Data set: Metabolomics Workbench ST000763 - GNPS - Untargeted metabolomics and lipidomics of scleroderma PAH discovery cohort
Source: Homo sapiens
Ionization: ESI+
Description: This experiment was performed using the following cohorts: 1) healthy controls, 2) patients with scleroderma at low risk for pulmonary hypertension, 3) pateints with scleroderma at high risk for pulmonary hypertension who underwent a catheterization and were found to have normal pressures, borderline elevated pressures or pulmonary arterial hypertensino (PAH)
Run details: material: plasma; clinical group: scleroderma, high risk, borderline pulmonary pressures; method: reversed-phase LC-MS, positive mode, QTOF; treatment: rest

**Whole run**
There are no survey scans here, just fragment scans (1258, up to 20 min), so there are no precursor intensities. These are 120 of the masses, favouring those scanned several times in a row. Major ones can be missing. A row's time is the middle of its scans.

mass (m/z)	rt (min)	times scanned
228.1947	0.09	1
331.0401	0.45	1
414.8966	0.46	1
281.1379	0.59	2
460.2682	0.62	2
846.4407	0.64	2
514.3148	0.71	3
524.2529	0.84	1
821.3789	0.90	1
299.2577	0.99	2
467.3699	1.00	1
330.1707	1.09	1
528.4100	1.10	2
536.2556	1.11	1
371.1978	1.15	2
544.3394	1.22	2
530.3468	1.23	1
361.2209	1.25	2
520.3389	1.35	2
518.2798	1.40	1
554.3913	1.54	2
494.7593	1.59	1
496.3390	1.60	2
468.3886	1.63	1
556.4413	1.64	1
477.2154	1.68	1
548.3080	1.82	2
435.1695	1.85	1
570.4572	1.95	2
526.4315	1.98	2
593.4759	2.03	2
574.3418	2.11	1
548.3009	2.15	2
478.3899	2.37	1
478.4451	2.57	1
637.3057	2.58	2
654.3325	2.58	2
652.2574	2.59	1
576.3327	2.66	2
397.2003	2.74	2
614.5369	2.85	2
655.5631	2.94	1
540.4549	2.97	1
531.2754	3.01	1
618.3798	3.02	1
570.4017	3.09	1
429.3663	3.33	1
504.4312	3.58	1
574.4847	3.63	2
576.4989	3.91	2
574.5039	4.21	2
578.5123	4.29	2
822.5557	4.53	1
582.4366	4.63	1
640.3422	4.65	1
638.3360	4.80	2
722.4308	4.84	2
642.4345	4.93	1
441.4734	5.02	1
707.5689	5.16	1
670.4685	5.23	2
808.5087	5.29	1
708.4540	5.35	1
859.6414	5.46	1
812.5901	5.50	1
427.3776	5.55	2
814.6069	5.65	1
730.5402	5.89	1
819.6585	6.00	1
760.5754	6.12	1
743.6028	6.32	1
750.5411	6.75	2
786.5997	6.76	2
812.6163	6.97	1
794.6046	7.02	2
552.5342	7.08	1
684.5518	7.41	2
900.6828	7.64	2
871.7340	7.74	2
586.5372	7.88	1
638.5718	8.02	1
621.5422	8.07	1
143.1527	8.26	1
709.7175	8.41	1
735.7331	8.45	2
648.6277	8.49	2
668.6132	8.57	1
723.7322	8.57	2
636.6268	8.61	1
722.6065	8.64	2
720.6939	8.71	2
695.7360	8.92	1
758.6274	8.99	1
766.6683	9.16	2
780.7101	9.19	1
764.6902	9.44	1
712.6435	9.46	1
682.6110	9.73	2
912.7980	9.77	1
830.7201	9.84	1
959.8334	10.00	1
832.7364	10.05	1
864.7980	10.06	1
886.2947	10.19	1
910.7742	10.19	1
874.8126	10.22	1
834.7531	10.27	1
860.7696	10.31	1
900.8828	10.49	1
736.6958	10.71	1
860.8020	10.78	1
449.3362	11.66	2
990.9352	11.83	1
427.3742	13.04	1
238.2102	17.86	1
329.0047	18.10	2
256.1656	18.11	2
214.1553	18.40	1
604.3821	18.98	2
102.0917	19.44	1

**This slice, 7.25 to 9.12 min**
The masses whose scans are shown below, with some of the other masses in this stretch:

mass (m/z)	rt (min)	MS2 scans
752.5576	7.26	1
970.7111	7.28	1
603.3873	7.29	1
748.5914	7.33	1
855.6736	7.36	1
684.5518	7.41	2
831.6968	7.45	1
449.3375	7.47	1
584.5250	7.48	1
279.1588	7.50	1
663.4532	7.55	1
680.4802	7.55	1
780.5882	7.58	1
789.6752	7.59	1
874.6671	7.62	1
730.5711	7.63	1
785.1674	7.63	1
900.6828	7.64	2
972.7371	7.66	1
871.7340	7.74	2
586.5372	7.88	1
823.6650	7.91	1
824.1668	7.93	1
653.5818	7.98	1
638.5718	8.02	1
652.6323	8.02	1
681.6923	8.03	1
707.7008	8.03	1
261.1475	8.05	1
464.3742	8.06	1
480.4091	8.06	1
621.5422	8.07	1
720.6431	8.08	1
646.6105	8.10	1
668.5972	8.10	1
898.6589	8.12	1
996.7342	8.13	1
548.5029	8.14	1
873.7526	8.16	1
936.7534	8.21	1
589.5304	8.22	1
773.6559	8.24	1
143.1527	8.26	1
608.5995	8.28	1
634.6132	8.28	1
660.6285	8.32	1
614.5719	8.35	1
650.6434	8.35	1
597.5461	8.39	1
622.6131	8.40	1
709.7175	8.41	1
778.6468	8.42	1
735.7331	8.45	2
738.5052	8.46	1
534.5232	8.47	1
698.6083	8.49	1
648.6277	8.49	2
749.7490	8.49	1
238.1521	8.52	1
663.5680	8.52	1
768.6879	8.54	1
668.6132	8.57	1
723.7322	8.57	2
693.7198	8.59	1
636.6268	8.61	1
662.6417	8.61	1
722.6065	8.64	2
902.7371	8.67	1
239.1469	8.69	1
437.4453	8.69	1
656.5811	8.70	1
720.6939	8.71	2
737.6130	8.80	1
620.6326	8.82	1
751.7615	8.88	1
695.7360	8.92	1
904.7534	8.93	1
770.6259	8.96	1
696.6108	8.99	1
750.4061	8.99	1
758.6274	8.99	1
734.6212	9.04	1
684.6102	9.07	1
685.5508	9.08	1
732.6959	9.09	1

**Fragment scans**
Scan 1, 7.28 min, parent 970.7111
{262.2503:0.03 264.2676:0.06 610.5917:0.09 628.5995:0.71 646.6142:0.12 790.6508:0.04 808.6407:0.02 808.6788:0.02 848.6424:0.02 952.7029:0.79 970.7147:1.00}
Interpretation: Tentatively the lipid Hex2Cer 42:3;O2 (C54H99NO13, [M+H]+). Estimated probability 0.58.
Fragment ions: 970.7147 precursor; 952.7029 C54H98NO12+ (H2O lost); 790.6508 C48H88NO7+; 646.6142 C42H80NO3+; 610.5917 C42H76NO+; 264.2676 C18H34N+

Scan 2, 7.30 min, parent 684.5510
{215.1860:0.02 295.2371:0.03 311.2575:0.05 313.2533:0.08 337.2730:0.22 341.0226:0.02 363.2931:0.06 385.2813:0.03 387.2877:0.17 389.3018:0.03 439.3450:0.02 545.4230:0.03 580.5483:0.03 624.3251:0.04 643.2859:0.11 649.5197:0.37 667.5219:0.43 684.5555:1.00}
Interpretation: Ion formula C43H74NO5+; adduct and structure open. Estimated probability 0.96.
Fragment ions: 684.5555 precursor; 649.5197 C43H69O4+ (H2O + NH3 lost); 580.5483 C40H70NO+; 545.4230 C34H57O5+; 387.2877 C25H39O3+; 363.2931 C26H37N+•; 337.2730 C21H37O3+; 313.2533 C22H33O+; 311.2575 C19H35O3+

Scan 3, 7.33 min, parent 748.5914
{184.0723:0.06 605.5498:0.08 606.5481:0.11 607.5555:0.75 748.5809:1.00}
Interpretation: Formula candidates: C41H82NO10+, score 0.56. If right, neutral C41H81NO10, [M+H]+. Assuming C41H82NO10+: assigned product ions: 606.5481 C38H72NO4+, 605.5498 C39H73O4+. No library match.

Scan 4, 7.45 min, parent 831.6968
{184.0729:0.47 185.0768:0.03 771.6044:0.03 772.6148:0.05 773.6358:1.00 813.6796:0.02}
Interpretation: Tentative composition C47H96N2O7P+. A better scan would help confirm this.

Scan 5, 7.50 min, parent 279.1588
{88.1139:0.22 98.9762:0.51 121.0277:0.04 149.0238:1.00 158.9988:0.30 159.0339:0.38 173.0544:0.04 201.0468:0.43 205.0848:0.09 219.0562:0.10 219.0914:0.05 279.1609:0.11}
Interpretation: Probably not a sample metabolite as such: calcium adduct ion, CaC10H27N2O4+. Estimated probability 0.73.

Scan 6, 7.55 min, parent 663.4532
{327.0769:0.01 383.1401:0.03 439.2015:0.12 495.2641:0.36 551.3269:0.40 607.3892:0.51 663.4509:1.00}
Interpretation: Putatively Tris(2,4-di-tert-butylphenyl)phosphate (C42H63O4P, [M+H]+): CC(C)(C)c1ccc(OP(=O)(Oc2ccc(C(C)(C)C)cc2C(C)(C)C)Oc2ccc(C(C)(C)C)cc2C(C)(C)C)c(C(C)(C)C)c1.
Fragment ions: 663.4509 precursor; 607.3892 C38H56O4P+ (C4H8 lost); 551.3269 C34H48O4P+; 495.2641 C30H40O4P+; 439.2015 C26H32O4P+; 383.1401 C22H24O4P+

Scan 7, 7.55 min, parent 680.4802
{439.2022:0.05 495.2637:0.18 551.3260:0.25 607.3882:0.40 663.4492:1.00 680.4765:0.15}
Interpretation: Appears at about the same time as scan 6, and together they fit one molecule, C42H63O4P, as [M+H]+ there and [M+NH4]+ here. Likely Tris(2,4-di-tert-butylphenyl)phosphate, CC(C)(C)c1ccc(OP(=O)(Oc2ccc(C(C)(C)C)cc2C(C)(C)C)Oc2ccc(C(C)(C)C)cc2C(C)(C)C)c(C(C)(C)C)c1 (C42H63O4P, [M+NH4]+). Estimated probability 0.73. Class: Organic phosphoric acids and derivatives.
Possible structures for C42H63O4P [M+NH4]+ (probability): Tris(2,4-di-tert-butylphenyl)phosphate, CC(C)(C)c1ccc(OP(=O)(Oc2ccc(C(C)(C)C)cc2C(C)(C)C)Oc2ccc(C(C)(C)C)cc2C(C)(C)C)c(C(C)(C)C)c1 0.73; tris(3,5-ditert-butylphenyl) phosphate, CC(C)(C)c1cc(OP(=O)(Oc2cc(C(C)(C)C)cc(C(C)(C)C)c2)Oc2cc(C(C)(C)C)cc(C(C)(C)C)c2)cc(C(C)(C)C)c1 0.04; none of these 0.23
Fragment ions: 680.4765 precursor; 663.4492 C42H64O4P+ (NH3 lost); 607.3882 C38H56O4P+ (C4H11N lost); 551.3260 C34H48O4P+; 495.2637 C30H40O4P+; 439.2022 C26H32O4P+

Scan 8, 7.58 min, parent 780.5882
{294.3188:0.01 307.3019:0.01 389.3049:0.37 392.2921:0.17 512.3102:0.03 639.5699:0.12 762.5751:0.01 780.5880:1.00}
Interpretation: Tentatively the lipid PE O-40:5 (C45H82NO7P, [M+H]+). Estimated probability 0.52.
Fragment ions: 780.5880 precursor; 639.5699 C43H75O3+; 512.3102 C27H47NO6P+; 392.2921 C20H43NO4P+; 389.3049 C25H41O3+

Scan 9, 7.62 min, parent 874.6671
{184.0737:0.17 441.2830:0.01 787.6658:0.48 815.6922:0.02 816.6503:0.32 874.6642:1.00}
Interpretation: Tentative composition C52H93NO7P+.

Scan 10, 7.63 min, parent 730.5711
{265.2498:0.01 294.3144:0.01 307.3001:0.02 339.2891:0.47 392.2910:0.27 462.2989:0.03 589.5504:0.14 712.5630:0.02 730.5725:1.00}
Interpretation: Tentatively the lipid PE O-36:2 (C41H80NO7P, [M+H]+). Estimated probability 0.55.
Fragment ions: 730.5725 precursor; 462.2989 C23H45NO6P+; 392.2910 C20H43NO4P+; 339.2891 C21H39O3+; 307.3001 C21H39O+

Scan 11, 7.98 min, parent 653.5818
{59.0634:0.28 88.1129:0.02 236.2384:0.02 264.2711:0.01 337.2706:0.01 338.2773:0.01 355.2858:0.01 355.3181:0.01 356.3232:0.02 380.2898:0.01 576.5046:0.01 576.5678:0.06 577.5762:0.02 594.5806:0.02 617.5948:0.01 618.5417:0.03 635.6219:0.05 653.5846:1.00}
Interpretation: Tentative composition C39H77N2O5+. This ion alone may not settle the call.

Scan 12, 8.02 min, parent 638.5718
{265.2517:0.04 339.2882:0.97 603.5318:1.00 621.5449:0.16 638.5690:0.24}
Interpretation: The fragments point to diacylglycerol: DG 18:1_18:1, C39H72O5, [M+NH4]+.
Fragment ions: 638.5690 precursor; 621.5449 C39H73O5+ (NH3 lost); 603.5318 C39H71O4+ (H2O + NH3 lost); 339.2882 C21H39O3+; 265.2517 C18H33O+

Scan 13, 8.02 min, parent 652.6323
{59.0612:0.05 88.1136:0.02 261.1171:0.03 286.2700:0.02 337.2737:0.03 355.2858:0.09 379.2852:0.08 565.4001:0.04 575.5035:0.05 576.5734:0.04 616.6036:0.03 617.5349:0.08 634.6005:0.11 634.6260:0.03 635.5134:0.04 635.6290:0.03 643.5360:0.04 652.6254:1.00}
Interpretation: Precursor loses H2O to 634.6260. Low-mass fragments fit 59.0612 C2H7N2+. Formula: undetermined. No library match.

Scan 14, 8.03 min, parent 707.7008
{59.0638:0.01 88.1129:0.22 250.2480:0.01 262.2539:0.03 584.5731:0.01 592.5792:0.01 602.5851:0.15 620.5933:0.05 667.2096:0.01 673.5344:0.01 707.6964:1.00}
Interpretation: Low-mass fragments fit 88.1129 C5H14N+. Formula candidates: C45H91N2O3+, score 0.15. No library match.

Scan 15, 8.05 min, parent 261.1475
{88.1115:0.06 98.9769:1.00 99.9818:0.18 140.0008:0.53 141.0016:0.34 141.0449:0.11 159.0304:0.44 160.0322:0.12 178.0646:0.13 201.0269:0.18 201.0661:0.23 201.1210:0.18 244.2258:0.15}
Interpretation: Low-mass fragments fit 88.1115 C5H14N+. Formula: undetermined. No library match.

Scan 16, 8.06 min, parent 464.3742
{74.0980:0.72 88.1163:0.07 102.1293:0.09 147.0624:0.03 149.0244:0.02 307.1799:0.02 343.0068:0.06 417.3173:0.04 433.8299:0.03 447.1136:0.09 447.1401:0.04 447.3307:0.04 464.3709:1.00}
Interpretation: Tentative composition C28H50NO4+. A better scan would help confirm this.

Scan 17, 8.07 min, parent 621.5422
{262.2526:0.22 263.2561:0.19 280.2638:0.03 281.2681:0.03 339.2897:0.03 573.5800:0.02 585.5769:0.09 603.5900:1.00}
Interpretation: Elutes with scan 12, and the two masses fit one molecule, C39H72O5, as [M+NH4]+ there and [M+H]+ here. The ion is then C39H73O5+.

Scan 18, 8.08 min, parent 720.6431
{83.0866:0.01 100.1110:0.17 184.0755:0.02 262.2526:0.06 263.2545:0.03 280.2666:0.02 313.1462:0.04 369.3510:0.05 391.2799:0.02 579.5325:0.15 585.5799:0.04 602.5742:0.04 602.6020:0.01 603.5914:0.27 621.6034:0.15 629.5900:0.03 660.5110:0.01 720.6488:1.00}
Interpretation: Tentative composition C45H86NO5+. Estimated probability 0.78.
Possible structures for C45H85NO5 [M+H]+ (probability): CCCCCCCCC=CCCCCCCCC(=O)OCC(COCCN(CC)CC)OC(=O)CCCCCCCC=CCCCCCCCC 0.25; none of these 0.75
Fragment ions: 720.6488 precursor; 602.5742 C36H76NO5+; 585.5799 C37H77O4+; 579.5325 C37H71O4+; 369.3510 C27H45+; 262.2526 C18H32N+; 184.0755 C12H10NO+; 100.1110 C6H14N+

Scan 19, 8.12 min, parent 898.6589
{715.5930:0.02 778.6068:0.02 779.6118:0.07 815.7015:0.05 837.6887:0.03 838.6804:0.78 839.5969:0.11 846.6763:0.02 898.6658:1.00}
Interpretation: Likely formula C52H94NO7P ([M+Na]+, ion C52H94NNaO7P+). A better scan would help confirm this. Estimated probability 0.75.
Fragment ions: 898.6658 precursor; 839.5969 C49H85NaO7P+ (C3H9N lost)

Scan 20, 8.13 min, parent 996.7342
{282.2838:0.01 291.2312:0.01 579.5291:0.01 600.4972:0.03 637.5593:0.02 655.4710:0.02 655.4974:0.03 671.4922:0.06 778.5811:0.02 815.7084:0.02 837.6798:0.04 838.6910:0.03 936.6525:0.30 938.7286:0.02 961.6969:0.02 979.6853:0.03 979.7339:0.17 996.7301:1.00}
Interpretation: Probably Hex2Cer 42:1;O2, C54H103NO13, as [M+Na]+. This ion alone may not settle the call. Estimated probability 0.86.
Fragment ions: 996.7301 precursor; 979.7339 C54H102NNaO12+•; 778.5811 C43H81NNaO9+; 671.4922 C34H71O12+; 655.4974 C34H71O11+; 600.4972 C36H67NNaO4+; 579.5291 C35H72NaO4+

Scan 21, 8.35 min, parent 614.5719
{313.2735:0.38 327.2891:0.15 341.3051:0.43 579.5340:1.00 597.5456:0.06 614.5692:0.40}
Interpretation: Level 3: DG 34:0 | C37H72O5 | [M+NH4]+.
Fragment ions: 614.5692 precursor; 597.5456 C37H73O5+ (NH3 lost); 579.5340 C37H71O4+ (H2O + NH3 lost); 341.3051 C21H41O3+; 327.2891 C20H39O3+; 313.2735 C19H37O3+

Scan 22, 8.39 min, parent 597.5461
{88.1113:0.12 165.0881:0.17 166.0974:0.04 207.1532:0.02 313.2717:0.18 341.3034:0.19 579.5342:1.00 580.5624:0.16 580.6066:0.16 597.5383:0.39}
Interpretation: Elutes with scan 21, and the two masses fit one molecule, C37H72O5, as [M+NH4]+ there and [M+H]+ here. So this ion is probably C37H73O5+.
Fragment ions: 597.5383 precursor; 579.5342 C37H71O4+ (H2O lost); 341.3034 C21H41O3+; 313.2717 C19H37O3+

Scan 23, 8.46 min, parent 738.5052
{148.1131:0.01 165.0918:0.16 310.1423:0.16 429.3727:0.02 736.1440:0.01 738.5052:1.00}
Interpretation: Formula candidates: C41H73NO8P+, score 0.34. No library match.

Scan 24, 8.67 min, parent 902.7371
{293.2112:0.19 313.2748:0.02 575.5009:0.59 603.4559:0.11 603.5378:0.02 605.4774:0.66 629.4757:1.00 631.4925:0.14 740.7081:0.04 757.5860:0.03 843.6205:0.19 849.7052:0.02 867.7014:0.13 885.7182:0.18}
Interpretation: Tentative composition C55H100NO8+.
Fragment ions: 885.7182 C55H97O8+ (NH3 lost); 867.7014 C55H95O7+ (H2O + NH3 lost); 631.4925 C39H67O6+; 629.4757 C39H65O6+; 605.4774 C37H65O6+; 575.5009 C37H67O4+; 293.2112 C18H29O3+

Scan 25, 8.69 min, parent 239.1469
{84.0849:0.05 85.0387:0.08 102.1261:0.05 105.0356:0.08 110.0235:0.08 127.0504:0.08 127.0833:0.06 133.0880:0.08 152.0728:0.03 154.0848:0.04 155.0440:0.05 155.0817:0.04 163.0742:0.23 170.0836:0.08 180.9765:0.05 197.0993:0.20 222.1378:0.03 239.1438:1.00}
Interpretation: Precursor loses C3H6 to 197.0993. Low-mass fragments fit 85.0387 C3H5N2O+. Formula: undetermined. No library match.

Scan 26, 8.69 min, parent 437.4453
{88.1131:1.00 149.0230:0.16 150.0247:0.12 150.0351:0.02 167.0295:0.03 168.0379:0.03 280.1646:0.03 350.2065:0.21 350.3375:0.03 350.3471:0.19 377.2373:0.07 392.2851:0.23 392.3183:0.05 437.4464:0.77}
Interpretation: Low-mass fragments fit 88.1131 C5H14N+. Formula candidates: C28H57N2O+, score 0.10. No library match.

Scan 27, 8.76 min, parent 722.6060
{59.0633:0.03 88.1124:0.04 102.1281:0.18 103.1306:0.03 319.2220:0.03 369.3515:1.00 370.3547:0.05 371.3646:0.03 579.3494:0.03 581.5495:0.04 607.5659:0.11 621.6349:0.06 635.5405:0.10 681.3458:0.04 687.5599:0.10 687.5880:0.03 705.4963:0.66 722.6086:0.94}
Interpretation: Probably CE 20:4;O2, C47H76O4, as [M+NH4]+. Estimated probability 0.84.
Fragment ions: 722.6086 precursor; 635.5405 C43H71O3+ (C4H9NO lost); 607.5659 C39H75O4+; 369.3515 C27H45+

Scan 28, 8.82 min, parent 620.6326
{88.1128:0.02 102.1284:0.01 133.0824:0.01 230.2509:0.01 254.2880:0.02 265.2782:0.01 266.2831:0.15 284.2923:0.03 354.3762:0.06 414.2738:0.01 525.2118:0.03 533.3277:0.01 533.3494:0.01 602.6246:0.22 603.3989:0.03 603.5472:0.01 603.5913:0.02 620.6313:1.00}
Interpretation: Tentative composition C41H82NO2+. A better scan would help confirm this. Estimated probability 0.90.
Fragment ions: 620.6313 precursor; 602.6246 C41H80NO+ (H2O lost); 266.2831 C18H36N+; 88.1128 C5H14N+

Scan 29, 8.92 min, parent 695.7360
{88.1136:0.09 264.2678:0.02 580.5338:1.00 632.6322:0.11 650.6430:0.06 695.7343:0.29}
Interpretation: Likely inorganic or metal-containing ion. Estimated probability 0.80.

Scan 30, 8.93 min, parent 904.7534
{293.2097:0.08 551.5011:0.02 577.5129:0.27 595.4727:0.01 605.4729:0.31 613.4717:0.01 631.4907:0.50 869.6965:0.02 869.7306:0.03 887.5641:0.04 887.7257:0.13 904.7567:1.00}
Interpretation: Ion formula C55H102NO8+; adduct and structure open.

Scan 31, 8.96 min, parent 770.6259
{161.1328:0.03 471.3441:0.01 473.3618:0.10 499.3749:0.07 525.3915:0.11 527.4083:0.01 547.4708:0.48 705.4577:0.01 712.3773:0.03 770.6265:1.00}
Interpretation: Tentative composition C48H84NO6+.
Fragment ions: 770.6265 precursor; 547.4708 C35H63O4+; 525.3915 C34H53O4+; 499.3749 C32H51O4+; 473.3618 C30H49O4+; 161.1328 C12H17+

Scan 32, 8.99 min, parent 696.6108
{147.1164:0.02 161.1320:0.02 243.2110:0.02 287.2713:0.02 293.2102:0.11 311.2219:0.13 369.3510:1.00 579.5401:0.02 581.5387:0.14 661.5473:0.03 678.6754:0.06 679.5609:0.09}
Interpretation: Tentative composition C42H82NO6+.
Fragment ions: 369.3510 C27H45+; 311.2219 C18H31O4+; 293.2102 C18H29O3+

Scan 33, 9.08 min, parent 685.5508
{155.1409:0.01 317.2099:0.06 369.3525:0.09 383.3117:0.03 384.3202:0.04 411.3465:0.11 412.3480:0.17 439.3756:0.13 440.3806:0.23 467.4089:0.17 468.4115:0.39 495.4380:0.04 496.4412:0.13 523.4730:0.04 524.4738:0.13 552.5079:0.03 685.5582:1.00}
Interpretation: Ion formula C45H74NaO3+; adduct and structure open. This ion alone may not settle the call.

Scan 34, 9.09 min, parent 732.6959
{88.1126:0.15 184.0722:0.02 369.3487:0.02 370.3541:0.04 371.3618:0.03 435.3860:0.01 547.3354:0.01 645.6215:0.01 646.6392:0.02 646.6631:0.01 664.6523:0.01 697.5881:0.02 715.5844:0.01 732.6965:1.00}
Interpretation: Low-mass fragments fit 88.1126 C5H14N+. Formula candidates: C46H90N3O3+, score 0.10. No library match.

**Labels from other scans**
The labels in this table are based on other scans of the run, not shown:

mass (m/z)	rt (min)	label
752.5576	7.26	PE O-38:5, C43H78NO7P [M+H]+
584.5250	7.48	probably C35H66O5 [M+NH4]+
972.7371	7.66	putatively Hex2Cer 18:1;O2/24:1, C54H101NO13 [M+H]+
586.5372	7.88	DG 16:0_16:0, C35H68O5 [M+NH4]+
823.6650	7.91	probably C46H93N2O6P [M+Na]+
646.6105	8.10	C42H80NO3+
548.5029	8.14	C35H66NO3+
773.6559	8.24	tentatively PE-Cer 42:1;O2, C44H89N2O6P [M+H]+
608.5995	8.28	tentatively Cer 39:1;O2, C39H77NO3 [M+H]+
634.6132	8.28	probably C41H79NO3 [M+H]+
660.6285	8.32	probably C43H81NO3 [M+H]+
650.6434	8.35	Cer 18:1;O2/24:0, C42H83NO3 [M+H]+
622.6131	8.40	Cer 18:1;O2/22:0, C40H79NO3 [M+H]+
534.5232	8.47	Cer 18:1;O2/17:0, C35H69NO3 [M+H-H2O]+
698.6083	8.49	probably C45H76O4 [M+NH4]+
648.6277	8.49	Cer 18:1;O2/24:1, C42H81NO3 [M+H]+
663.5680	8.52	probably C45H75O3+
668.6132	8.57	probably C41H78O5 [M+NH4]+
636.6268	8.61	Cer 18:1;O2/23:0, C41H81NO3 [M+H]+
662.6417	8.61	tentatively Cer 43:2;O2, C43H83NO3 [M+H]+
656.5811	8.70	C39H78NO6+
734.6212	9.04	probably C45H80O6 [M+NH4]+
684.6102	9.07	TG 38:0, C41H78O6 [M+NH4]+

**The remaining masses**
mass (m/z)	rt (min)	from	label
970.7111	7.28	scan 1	tentatively Hex2Cer 42:3;O2, C54H99NO13 [M+H]+
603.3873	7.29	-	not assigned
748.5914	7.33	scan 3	not assigned
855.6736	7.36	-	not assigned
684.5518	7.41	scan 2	C43H74NO5+
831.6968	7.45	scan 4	tentatively C47H96N2O7P+
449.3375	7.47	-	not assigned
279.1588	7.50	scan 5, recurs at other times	probably a calcium adduct ion (perhaps background, or a peak's tail)
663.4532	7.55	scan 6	putatively Tris(2,4-di-tert-butylphenyl)phosphate, C42H63O4P [M+H]+, usually a lab contaminant
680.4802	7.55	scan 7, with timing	probably [M+NH4]+ of the molecule that gives 663.4532 (putatively Tris(2,4-di-tert-butylphenyl)phosphate), usually a lab contaminant
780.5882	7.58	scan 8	tentatively PE O-40:5, C45H82NO7P [M+H]+
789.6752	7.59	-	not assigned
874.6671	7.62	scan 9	tentatively C52H93NO7P+
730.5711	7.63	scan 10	tentatively PE O-36:2, C41H80NO7P [M+H]+
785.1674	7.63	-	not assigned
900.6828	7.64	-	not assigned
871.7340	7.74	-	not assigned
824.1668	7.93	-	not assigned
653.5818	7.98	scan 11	tentatively C39H77N2O5+
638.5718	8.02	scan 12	DG 18:1_18:1, C39H72O5 [M+NH4]+
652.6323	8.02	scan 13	not assigned
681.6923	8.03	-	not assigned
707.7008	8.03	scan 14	not assigned
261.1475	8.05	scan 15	not assigned
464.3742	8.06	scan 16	tentatively C28H50NO4+
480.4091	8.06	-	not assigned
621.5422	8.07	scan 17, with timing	probably [M+H]+ of the molecule that gives 638.5718 (DG 18:1_18:1)
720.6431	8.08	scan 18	tentatively C45H86NO5+
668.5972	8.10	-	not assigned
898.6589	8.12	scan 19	probably C52H94NO7P [M+Na]+
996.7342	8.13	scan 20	likely Hex2Cer 42:1;O2, C54H103NO13 [M+Na]+
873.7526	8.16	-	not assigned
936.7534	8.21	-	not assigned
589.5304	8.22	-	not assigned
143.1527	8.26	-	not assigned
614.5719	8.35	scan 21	DG 34:0, C37H72O5 [M+NH4]+
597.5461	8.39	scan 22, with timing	probably [M+H]+ of the molecule that gives 614.5719 (DG 34:0)
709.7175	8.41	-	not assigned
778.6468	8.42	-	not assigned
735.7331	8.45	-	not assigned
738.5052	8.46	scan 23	not assigned
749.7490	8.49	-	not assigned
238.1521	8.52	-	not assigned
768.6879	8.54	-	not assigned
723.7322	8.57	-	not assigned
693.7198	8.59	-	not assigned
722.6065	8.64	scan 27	likely CE 20:4;O2, C47H76O4 [M+NH4]+
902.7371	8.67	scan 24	tentatively C55H100NO8+
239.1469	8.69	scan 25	not assigned
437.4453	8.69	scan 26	not assigned
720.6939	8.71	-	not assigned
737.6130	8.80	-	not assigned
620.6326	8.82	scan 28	tentatively C41H82NO2+
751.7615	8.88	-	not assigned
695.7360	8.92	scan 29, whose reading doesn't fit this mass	not assigned
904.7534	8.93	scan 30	probably C55H102NO8+
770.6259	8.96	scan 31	tentatively C48H84NO6+
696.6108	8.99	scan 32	tentatively C42H82NO6+
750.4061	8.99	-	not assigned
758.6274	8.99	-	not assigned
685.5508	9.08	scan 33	probably C45H74NaO3+
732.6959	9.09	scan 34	not assigned

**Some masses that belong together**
- At 7.55 min, 2 masses probably come from one molecule, putatively Tris(2,4-di-tert-butylphenyl)phosphate (C42H63O4P), usually a lab contaminant: 663.4532 [M+H]+ and 680.4802 [M+NH4]+.
- At 8.02 min, 2 masses probably come from one molecule, DG 18:1_18:1 (C39H72O5): 638.5718 [M+NH4]+ and 621.5422 [M+H]+.
- At 8.35 min, 2 masses probably come from one molecule, DG 34:0 (C37H72O5): 614.5719 [M+NH4]+ and 597.5461 [M+H]+.